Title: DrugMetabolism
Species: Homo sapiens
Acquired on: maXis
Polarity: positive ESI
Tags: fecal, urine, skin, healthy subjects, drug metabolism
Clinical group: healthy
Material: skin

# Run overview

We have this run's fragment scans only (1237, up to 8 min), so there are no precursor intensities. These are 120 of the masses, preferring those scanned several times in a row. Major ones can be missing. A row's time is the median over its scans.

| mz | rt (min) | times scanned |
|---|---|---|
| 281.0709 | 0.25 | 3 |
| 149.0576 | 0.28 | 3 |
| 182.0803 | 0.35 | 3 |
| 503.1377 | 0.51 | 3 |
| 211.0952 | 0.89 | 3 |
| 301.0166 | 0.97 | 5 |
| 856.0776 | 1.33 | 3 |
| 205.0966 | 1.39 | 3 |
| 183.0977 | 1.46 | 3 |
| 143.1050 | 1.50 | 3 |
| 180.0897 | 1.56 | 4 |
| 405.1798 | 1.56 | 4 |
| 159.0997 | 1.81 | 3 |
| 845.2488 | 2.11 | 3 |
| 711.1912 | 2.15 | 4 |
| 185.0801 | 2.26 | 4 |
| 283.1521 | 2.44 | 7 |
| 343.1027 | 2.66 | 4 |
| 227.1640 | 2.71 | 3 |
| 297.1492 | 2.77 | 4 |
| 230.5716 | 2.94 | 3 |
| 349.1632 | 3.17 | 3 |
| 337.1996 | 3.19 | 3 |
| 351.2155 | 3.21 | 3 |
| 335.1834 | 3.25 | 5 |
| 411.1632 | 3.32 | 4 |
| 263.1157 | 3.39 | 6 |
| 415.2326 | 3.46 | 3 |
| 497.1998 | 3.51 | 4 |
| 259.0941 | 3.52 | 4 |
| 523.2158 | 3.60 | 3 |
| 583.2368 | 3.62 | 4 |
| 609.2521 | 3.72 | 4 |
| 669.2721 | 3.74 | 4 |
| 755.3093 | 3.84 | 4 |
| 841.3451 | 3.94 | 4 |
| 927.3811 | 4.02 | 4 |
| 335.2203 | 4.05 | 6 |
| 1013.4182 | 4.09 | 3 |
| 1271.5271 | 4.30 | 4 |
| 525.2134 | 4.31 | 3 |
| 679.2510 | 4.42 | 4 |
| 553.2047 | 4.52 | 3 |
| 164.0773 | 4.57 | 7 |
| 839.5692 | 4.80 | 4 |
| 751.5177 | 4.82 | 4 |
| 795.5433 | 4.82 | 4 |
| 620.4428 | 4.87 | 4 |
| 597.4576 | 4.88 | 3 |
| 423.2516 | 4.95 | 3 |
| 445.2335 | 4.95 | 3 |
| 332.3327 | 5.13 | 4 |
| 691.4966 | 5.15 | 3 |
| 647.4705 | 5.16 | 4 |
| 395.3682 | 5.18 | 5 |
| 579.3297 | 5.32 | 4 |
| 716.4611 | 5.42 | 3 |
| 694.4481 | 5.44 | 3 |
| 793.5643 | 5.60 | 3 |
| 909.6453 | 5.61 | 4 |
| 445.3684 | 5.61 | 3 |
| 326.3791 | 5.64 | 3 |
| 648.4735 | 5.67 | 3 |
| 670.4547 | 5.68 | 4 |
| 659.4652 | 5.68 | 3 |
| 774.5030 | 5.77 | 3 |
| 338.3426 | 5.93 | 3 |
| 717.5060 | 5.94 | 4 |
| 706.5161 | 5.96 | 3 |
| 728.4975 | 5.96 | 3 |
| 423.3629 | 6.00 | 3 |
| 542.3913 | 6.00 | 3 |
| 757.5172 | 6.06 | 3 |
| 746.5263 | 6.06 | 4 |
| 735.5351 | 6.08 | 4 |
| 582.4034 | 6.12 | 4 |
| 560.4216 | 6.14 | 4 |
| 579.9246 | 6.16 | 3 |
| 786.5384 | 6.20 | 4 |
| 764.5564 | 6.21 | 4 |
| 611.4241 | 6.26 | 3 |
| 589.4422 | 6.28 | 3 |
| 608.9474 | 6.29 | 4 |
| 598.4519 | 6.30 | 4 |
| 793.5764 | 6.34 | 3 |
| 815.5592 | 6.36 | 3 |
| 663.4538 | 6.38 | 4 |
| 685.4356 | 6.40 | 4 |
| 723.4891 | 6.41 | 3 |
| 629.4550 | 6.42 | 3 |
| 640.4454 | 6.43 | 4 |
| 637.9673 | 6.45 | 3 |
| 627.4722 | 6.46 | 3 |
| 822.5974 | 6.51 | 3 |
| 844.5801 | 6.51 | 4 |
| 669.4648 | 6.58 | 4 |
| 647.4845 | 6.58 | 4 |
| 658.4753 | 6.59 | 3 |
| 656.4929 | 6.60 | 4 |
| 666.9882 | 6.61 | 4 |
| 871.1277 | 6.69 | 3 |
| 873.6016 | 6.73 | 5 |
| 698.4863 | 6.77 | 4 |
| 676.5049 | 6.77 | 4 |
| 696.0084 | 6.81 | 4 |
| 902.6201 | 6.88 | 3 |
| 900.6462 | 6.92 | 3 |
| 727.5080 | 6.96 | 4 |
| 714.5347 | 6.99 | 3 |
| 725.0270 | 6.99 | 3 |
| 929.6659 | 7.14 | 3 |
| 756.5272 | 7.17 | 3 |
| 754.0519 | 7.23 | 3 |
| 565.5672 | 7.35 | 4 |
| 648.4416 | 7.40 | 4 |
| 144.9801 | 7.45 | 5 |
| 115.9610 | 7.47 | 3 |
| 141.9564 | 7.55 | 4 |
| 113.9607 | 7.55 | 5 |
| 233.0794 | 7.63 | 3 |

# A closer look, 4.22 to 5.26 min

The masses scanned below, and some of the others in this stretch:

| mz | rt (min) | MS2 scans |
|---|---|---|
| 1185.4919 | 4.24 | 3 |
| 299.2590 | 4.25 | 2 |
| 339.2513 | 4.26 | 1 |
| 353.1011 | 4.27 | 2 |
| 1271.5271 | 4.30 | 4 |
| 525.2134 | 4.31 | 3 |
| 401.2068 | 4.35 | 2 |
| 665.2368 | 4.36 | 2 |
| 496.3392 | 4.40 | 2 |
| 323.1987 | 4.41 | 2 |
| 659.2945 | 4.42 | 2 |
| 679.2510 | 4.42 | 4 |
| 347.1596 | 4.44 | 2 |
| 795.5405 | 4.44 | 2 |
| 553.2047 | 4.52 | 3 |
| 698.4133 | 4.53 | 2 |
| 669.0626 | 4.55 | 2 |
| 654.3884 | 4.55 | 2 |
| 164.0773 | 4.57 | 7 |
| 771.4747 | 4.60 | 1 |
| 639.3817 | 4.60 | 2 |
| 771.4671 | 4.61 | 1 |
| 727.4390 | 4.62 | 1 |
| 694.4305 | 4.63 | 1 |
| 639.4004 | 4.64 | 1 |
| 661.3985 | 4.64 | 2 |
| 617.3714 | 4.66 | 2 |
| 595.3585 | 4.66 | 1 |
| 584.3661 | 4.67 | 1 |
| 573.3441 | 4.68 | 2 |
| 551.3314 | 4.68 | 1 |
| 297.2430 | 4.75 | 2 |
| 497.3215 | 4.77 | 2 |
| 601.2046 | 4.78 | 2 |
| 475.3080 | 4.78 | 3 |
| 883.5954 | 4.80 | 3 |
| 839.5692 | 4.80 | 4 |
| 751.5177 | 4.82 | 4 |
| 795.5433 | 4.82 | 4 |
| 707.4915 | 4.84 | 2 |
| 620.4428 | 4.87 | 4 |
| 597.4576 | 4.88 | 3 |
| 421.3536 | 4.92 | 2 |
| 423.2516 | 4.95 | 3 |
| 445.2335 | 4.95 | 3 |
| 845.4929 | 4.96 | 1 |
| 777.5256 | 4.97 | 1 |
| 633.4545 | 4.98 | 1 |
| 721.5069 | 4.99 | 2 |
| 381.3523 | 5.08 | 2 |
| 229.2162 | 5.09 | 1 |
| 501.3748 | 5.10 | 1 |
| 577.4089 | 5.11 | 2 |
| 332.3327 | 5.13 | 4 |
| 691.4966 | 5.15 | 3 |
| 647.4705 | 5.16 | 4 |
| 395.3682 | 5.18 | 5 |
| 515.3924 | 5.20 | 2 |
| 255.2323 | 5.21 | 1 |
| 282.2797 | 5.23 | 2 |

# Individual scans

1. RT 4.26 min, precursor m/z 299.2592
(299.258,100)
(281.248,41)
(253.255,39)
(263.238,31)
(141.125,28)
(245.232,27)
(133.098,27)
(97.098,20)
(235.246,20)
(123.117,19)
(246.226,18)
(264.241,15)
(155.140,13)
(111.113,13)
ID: Tentative composition C18H35O3+.

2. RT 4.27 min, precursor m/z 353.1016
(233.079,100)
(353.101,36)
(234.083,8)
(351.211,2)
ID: Ion C18H18NaO6+, likely [M+Na]+ of C18H18O6; structure open. Confidence 0.90.
Chance of each structure for C18H18O6 [M+Na]+: O=C(OCCOCCOC(=O)c1ccccc1O)c1ccccc1 (in silico): 0.22; none of these: 0.78

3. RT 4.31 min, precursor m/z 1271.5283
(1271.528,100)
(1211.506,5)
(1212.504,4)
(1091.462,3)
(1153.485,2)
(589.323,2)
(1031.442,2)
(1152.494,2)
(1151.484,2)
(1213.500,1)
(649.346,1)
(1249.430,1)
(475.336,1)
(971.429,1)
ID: Mass differences fit C2H4O2 to 1211.506, C6H12O6 to 1091.462.

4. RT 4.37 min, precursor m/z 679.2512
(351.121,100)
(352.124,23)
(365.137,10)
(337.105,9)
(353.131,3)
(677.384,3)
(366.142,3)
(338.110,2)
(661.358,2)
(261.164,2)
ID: Tentative composition C38H40NaO10+. Confidence 0.60.

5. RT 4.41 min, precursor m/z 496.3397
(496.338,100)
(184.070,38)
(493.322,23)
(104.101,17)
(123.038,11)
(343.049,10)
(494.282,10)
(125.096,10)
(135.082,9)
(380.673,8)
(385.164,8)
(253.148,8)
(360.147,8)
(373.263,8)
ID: Composition C24H51NO7P+; not identified further. This scan alone may not settle the call.

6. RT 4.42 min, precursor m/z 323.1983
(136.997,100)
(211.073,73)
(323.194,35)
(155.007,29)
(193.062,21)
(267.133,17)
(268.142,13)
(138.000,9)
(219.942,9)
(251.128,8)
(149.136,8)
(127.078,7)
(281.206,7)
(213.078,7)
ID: Tentative composition C15H32O5P+. This scan alone may not settle the call.

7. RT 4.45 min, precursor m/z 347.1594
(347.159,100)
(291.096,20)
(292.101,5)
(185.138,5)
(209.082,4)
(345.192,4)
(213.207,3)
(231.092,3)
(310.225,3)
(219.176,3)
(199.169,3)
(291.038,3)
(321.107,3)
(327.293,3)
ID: Tentative composition C14H29NaO6P+. This scan alone may not settle the call.

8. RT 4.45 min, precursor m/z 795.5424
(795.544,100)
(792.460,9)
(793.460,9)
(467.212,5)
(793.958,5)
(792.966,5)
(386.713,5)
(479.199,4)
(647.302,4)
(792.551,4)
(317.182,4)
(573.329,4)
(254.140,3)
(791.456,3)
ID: Composition C39H80NaO14+; not identified further. Another ion of the same compound would help confirm this.

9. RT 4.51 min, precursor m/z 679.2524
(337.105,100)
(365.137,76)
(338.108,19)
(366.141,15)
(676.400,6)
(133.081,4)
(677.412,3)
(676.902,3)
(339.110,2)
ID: Tentative composition C38H40NaO10+. Another ion of the same compound would help confirm this. Confidence 0.55.

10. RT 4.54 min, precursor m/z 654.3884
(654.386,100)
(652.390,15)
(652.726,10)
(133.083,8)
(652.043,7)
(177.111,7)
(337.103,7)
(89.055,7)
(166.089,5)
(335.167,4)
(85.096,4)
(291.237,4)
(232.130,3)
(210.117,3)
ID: Not annotated.

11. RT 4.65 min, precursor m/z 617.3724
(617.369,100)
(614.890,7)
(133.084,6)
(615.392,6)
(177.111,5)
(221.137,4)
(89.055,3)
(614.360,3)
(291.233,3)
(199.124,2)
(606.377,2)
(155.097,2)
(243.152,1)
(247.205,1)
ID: Tentative composition C28H57O14+. This scan alone may not settle the call.

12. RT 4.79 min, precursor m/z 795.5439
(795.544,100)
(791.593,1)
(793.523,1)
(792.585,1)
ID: Tentative composition C39H80NaO14+. Another ion of the same compound would help confirm this.

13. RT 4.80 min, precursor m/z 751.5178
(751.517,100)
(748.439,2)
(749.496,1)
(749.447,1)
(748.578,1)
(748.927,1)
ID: Composition C37H76NaO13+; not identified further. Another ion of the same compound would help confirm this.

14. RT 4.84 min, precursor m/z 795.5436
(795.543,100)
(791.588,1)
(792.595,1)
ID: Tentative composition C39H80NaO14+. Another ion of the same compound would help confirm this.

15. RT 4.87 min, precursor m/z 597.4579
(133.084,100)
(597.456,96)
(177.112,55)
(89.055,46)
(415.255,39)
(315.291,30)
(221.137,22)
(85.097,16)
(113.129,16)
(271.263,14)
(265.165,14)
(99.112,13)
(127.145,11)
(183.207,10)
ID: Ion C31H65O10+, likely [M+H]+ of C31H64O10; structure open. Confidence 0.84.
Chance of each structure for C31H64O10 [M+H]+: CCCCCCCCCCCCCOCCOCCOCCOCCOCCOCCOCCOCCOCCO: 0.35; CCCCCCCCCCC(C)COCCOCCOCCOCCOCCOCCOCCOCCOCCO: 0.04; CC(C)CCCCCCCCCCOCCOCCOCCOCCOCCOCCOCCOCCOCCO: 0.04; CCCCCCCC(CCCCC)OCCOCCOCCOCCOCCOCCOCCOCCOCCO: 0.03; none of these: 0.54
Peak formulas, by exact mass: 597.456: C31H65O10+ precursor; 415.255: C18H39O10+; 315.291: C19H39O3+; 271.263: C17H35O2+; 265.165: C12H25O6+; 221.137: C10H21O5+; 177.112: C8H17O4+; 133.084: C6H13O3+

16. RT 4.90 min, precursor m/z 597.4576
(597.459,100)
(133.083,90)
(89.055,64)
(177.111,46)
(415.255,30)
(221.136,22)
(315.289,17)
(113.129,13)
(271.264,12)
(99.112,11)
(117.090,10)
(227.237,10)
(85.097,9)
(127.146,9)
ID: Ion C31H65O10+, likely [M+H]+ of C31H64O10; structure open.

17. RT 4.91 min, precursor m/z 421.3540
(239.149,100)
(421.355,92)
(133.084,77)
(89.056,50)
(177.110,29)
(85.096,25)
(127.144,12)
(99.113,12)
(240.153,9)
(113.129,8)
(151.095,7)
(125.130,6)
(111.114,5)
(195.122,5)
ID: Composition C23H49O6+; not identified further. This scan alone may not settle the call.

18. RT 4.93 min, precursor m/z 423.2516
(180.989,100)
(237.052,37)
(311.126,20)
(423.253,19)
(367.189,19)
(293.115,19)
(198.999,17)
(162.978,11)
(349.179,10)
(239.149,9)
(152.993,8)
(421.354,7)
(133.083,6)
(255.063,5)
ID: [M+H]+ of C20H39O7P, probably dibutyl 2-dibutoxyphosphorylbutanedioate, CCCCOC(=O)CC(C(=O)OCCCC)P(=O)(OCCCC)OCCCC. Confidence 0.76.
Chance of each structure for C20H39O7P [M+H]+: dibutyl 2-dibutoxyphosphorylbutanedioate, CCCCOC(=O)CC(C(=O)OCCCC)P(=O)(OCCCC)OCCCC: 0.76; none of these: 0.24
Peak formulas, by exact mass: 423.253: C20H40O7P+ precursor; 367.189: C16H32O7P+ (C4H8 lost); 349.179: C16H30O6P+ (C4H10O lost); 311.126: C12H24O7P+; 293.115: C12H22O6P+; 255.063: C8H16O7P+; 237.052: C8H14O6P+; 198.999: C4H8O7P+; 180.989: C4H6O6P+; 162.978: C4H4O5P+; 152.993: C3H6O5P+

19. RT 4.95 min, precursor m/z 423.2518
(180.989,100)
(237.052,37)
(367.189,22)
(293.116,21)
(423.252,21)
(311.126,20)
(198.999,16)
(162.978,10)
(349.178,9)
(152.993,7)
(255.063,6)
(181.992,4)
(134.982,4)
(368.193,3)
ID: [M+H]+ of C20H39O7P, probably dibutyl 2-dibutoxyphosphorylbutanedioate, CCCCOC(=O)CC(C(=O)OCCCC)P(=O)(OCCCC)OCCCC. Confidence 0.76.
Chance of each structure for C20H39O7P [M+H]+: dibutyl 2-dibutoxyphosphorylbutanedioate, CCCCOC(=O)CC(C(=O)OCCCC)P(=O)(OCCCC)OCCCC: 0.76; none of these: 0.24
Peak formulas, by exact mass: 423.252: C20H40O7P+ precursor; 367.189: C16H32O7P+ (C4H8 lost); 349.178: C16H30O6P+ (C4H10O lost); 311.126: C12H24O7P+; 293.116: C12H22O6P+; 255.063: C8H16O7P+; 237.052: C8H14O6P+; 198.999: C4H8O7P+; 180.989: C4H6O6P+; 162.978: C4H4O5P+; 152.993: C3H6O5P+

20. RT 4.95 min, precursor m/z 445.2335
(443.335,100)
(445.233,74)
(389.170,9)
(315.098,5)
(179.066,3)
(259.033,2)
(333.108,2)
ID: Comes out with scan 18, and together they fit one molecule, C20H39O7P, as [M+H]+ there and [M+Na]+ here. The ion is then C20H39NaO7P+.

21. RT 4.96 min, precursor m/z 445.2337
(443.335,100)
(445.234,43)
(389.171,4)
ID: Appears at about the same time as scan 18, and together they fit one molecule, C20H39O7P, as [M+H]+ there and [M+Na]+ here. So this ion is probably C20H39NaO7P+.

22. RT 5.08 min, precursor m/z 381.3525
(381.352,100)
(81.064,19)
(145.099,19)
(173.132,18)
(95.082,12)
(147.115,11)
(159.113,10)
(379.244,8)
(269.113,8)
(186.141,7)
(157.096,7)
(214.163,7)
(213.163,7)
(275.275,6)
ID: Tentative composition C28H45+. This scan alone may not settle the call.

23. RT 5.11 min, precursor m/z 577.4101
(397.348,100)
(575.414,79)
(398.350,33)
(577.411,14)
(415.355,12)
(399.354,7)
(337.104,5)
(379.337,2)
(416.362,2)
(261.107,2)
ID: Tentative composition C34H57O7+. This scan alone may not settle the call. Confidence 0.78.
Chance of each structure for C34H56O7 [M+H]+: CC1CCC2(CC3CC4C5CCC6CC(OC7OC(CO)C(O)C(O)C7O)CCC6(C)C5CCC4(C)C3C2C)OC1: 0.16; CC(C)C(C)CCC(C)C1CCC2C3CC=C4CC(OC5OC(CO)C(O)C(O)C5O)CCC4(C)C3C(=O)CC12C: 0.10; none of these: 0.74
Peak formulas, by exact mass: 577.411: C34H57O7+ precursor; 415.355: C28H47O2+; 397.348: C28H45O+

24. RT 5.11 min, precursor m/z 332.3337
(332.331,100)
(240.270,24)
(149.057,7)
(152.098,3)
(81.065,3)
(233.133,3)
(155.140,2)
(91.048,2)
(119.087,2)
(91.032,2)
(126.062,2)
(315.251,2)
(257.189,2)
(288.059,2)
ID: [M]+ of C23H42N; a weak lead is Benzyl-dimethyl-tetradecylammonium, CCCCCCCCCCCCCC[N+](C)(C)Cc1ccccc1 or something close to it. Confidence 0.55.
Chance of each structure for C23H42N [M]+: Benzyl-dimethyl-tetradecylammonium, CCCCCCCCCCCCCC[N+](C)(C)Cc1ccccc1: 0.33; none of these: 0.67
Peak formulas, by exact mass: 332.331: C23H42N+ precursor; 240.270: C16H34N+ (C7H8 lost)

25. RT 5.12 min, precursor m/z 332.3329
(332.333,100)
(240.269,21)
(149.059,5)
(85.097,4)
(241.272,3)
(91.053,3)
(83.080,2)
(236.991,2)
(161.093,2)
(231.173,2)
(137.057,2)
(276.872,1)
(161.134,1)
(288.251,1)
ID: Likely Benzyl-dimethyl-tetradecylammonium, CCCCCCCCCCCCCC[N+](C)(C)Cc1ccccc1 or a close isomer (C23H42N, [M]+). Confidence 0.83.
Chance of each structure: Benzyl-dimethyl-tetradecylammonium, CCCCCCCCCCCCCC[N+](C)(C)Cc1ccccc1 as [M]+: 0.33; N-benzylhexadecan-1-amine, CCCCCCCCCCCCCCCCNCc1ccccc1 as [M+H]+: 0.03; none of these: 0.64
Peak formulas, by exact mass: 332.333: C23H42N+ precursor; 240.269: C16H34N+ (C7H8 lost); 91.053: C7H7+

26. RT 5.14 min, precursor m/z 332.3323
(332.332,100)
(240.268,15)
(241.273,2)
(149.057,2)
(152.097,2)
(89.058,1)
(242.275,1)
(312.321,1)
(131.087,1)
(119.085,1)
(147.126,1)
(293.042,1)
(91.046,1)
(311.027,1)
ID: Likely Benzyl-dimethyl-tetradecylammonium, CCCCCCCCCCCCCC[N+](C)(C)Cc1ccccc1 or a close isomer (C23H42N, [M]+). Confidence 0.83. Likely class: Benzene and substituted derivatives.
Chance of each structure for C23H42N [M]+: Benzyl-dimethyl-tetradecylammonium, CCCCCCCCCCCCCC[N+](C)(C)Cc1ccccc1: 0.42; none of these: 0.58
Peak formulas, by exact mass: 332.332: C23H42N+ precursor; 240.268: C16H34N+ (C7H8 lost); 119.085: C9H11+

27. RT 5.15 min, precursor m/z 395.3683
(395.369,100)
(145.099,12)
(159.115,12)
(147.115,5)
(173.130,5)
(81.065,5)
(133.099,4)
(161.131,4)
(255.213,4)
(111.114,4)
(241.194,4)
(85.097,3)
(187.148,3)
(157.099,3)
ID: Tentative composition C29H47+. Confidence 0.88. Likely class: Steroids and steroid derivatives.
Chance of each structure: Ikshusterol, CCC(CCC(C)C1CCC2C3C(O)C=C4CC(O)CCC4(C)C3CCC12C)C(C)C as [M+H-2H2O]+: 0.19; Stigmast-4-ene-3,6-diol, CCC(CCC(C)C1CCC2C3CC(O)C4=CC(O)CCC4(C)C3CCC12C)C(C)C as [M+H-2H2O]+: 0.04; CCC(CCC(C)C1CCC2C3C=CC4=CC=CCC4(C)C3CCC12C)C(C)C as [M+H]+: 0.04; none of these: 0.73
Peak formulas, by exact mass: 395.369: C29H47+ precursor; 241.194: C18H25+; 187.148: C14H19+; 161.131: C12H17+; 159.115: C12H15+; 157.099: C12H13+; 147.115: C11H15+; 145.099: C11H13+; 133.099: C10H13+

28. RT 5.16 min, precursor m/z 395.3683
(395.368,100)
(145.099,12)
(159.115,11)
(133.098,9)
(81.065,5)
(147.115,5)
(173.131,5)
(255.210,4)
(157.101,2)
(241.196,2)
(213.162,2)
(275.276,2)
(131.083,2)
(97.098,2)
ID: Tentative composition C29H47+. Confidence 0.88. Likely class: Steroids and steroid derivatives.
Chance of each structure: Ikshusterol, CCC(CCC(C)C1CCC2C3C(O)C=C4CC(O)CCC4(C)C3CCC12C)C(C)C as [M+H-2H2O]+: 0.19; Stigmast-4-ene-3,6-diol, CCC(CCC(C)C1CCC2C3CC(O)C4=CC(O)CCC4(C)C3CCC12C)C(C)C as [M+H-2H2O]+: 0.04; CCC(CCC(C)C1CCC2C3C=CC4=CC=CCC4(C)C3CCC12C)C(C)C as [M+H]+: 0.04; none of these: 0.73
Peak formulas, by exact mass: 395.368: C29H47+ precursor; 255.210: C19H27+; 241.196: C18H25+; 213.162: C16H21+; 173.131: C13H17+; 159.115: C12H15+; 157.101: C12H13+; 147.115: C11H15+; 145.099: C11H13+

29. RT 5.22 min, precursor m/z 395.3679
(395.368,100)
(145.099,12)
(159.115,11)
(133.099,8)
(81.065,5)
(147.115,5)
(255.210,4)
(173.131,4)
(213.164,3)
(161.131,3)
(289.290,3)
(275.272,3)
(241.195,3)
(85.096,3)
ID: Tentative composition C29H47+. Confidence 0.88. Likely class: Steroids and steroid derivatives.
Chance of each structure: Ikshusterol, CCC(CCC(C)C1CCC2C3C(O)C=C4CC(O)CCC4(C)C3CCC12C)C(C)C as [M+H-2H2O]+: 0.19; Stigmast-4-ene-3,6-diol, CCC(CCC(C)C1CCC2C3CC(O)C4=CC(O)CCC4(C)C3CCC12C)C(C)C as [M+H-2H2O]+: 0.04; CCC(CCC(C)C1CCC2C3C=CC4=CC=CCC4(C)C3CCC12C)C(C)C as [M+H]+: 0.04; none of these: 0.73
Peak formulas, by exact mass: 395.368: C29H47+ precursor; 289.290: C21H37+; 275.272: C20H35+; 255.210: C19H27+; 241.195: C18H25+; 213.164: C16H21+; 173.131: C13H17+; 161.131: C12H17+; 159.115: C12H15+; 147.115: C11H15+; 145.099: C11H13+

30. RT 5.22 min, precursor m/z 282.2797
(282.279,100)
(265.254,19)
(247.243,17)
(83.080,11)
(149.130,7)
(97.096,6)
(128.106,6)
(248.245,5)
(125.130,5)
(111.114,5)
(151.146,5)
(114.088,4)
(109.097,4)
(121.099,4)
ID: Lipid FA 18:1 amide (C18H35NO, [M+H]+); chains and positions are not fixed.

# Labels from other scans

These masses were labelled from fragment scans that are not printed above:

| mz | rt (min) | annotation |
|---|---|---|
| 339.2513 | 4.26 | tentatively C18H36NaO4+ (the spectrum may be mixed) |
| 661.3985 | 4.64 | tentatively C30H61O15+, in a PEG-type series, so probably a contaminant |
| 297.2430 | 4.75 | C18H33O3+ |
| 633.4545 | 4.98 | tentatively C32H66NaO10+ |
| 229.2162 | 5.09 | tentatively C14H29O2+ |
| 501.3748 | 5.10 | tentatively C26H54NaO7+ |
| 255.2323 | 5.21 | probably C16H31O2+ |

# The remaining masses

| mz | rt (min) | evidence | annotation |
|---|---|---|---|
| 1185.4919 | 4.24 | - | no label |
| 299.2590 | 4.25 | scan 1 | tentatively C18H35O3+ |
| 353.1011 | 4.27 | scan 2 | probably C18H18O6 [M+Na]+ |
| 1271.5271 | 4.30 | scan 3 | no label |
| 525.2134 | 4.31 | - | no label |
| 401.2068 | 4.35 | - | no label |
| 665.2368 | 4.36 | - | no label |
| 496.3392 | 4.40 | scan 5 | probably C24H51NO7P+ |
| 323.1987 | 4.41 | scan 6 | tentatively C15H32O5P+ |
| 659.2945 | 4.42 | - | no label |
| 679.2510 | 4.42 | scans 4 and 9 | tentatively C38H40NaO10+ |
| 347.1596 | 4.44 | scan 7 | tentatively C14H29NaO6P+ |
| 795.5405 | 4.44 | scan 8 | probably C39H80NaO14+ |
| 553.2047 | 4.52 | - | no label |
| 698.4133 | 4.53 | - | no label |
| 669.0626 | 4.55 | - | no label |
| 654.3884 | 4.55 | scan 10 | no label |
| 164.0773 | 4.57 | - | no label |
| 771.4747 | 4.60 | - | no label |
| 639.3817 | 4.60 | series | probably an ethoxylated polymer, one of a series with steps of C2H4O |
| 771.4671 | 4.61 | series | probably an ethoxylated polymer, one of a series with steps of C2H4O |
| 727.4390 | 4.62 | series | probably an ethoxylated polymer, one of a series with steps of C2H4O |
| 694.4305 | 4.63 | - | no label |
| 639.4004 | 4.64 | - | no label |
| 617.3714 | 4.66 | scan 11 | tentatively C28H57O14+, in a PEG-type series, so probably a contaminant |
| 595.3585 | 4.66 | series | probably an ethoxylated polymer, one of a series with steps of C2H4O |
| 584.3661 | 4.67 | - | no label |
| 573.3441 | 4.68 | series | probably an ethoxylated polymer, one of a series with steps of C2H4O |
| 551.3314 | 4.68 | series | probably an ethoxylated polymer, one of a series with steps of C2H4O |
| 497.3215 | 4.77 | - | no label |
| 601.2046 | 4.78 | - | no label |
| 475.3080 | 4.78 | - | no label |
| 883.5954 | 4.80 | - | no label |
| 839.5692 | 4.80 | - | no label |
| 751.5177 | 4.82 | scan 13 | probably C37H76NaO13+ |
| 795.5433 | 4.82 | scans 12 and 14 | tentatively C39H80NaO14+ |
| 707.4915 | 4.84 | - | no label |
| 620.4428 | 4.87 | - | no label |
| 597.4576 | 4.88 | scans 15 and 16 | probably C31H64O10 [M+H]+ |
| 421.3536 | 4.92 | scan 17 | probably C23H49O6+ |
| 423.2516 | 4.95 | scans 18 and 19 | likely dibutyl 2-dibutoxyphosphorylbutanedioate, C20H39O7P [M+H]+, usually a lab contaminant |
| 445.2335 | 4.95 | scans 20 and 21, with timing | probably [M+Na]+ of the molecule that gives 423.2516 (likely dibutyl 2-dibutoxyphosphorylbutanedioate), usually a lab contaminant |
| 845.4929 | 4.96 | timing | probably [2M+H]+ of the molecule that gives 423.2516 (likely dibutyl 2-dibutoxyphosphorylbutanedioate), usually a lab contaminant |
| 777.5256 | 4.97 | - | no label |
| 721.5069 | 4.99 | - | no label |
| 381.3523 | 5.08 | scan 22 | tentatively C28H45+ |
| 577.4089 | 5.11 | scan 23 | tentatively C34H57O7+ |
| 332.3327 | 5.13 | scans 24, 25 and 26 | likely Benzyl-dimethyl-tetradecylammonium or an isomer, C23H42N [M]+, usually a lab contaminant |
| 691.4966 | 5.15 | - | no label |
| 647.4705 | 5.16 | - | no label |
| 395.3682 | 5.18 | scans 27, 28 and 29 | tentatively C29H47+ |
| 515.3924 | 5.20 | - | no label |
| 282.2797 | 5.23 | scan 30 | likely FA 18:1 amide, C18H35NO [M+H]+, usually a lab contaminant |

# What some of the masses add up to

- At 4.95 min, 3 masses probably come from one molecule, likely dibutyl 2-dibutoxyphosphorylbutanedioate (C20H39O7P), usually a lab contaminant: 423.2516 [M+H]+, 445.2335 [M+Na]+ and 845.4929 [2M+H]+.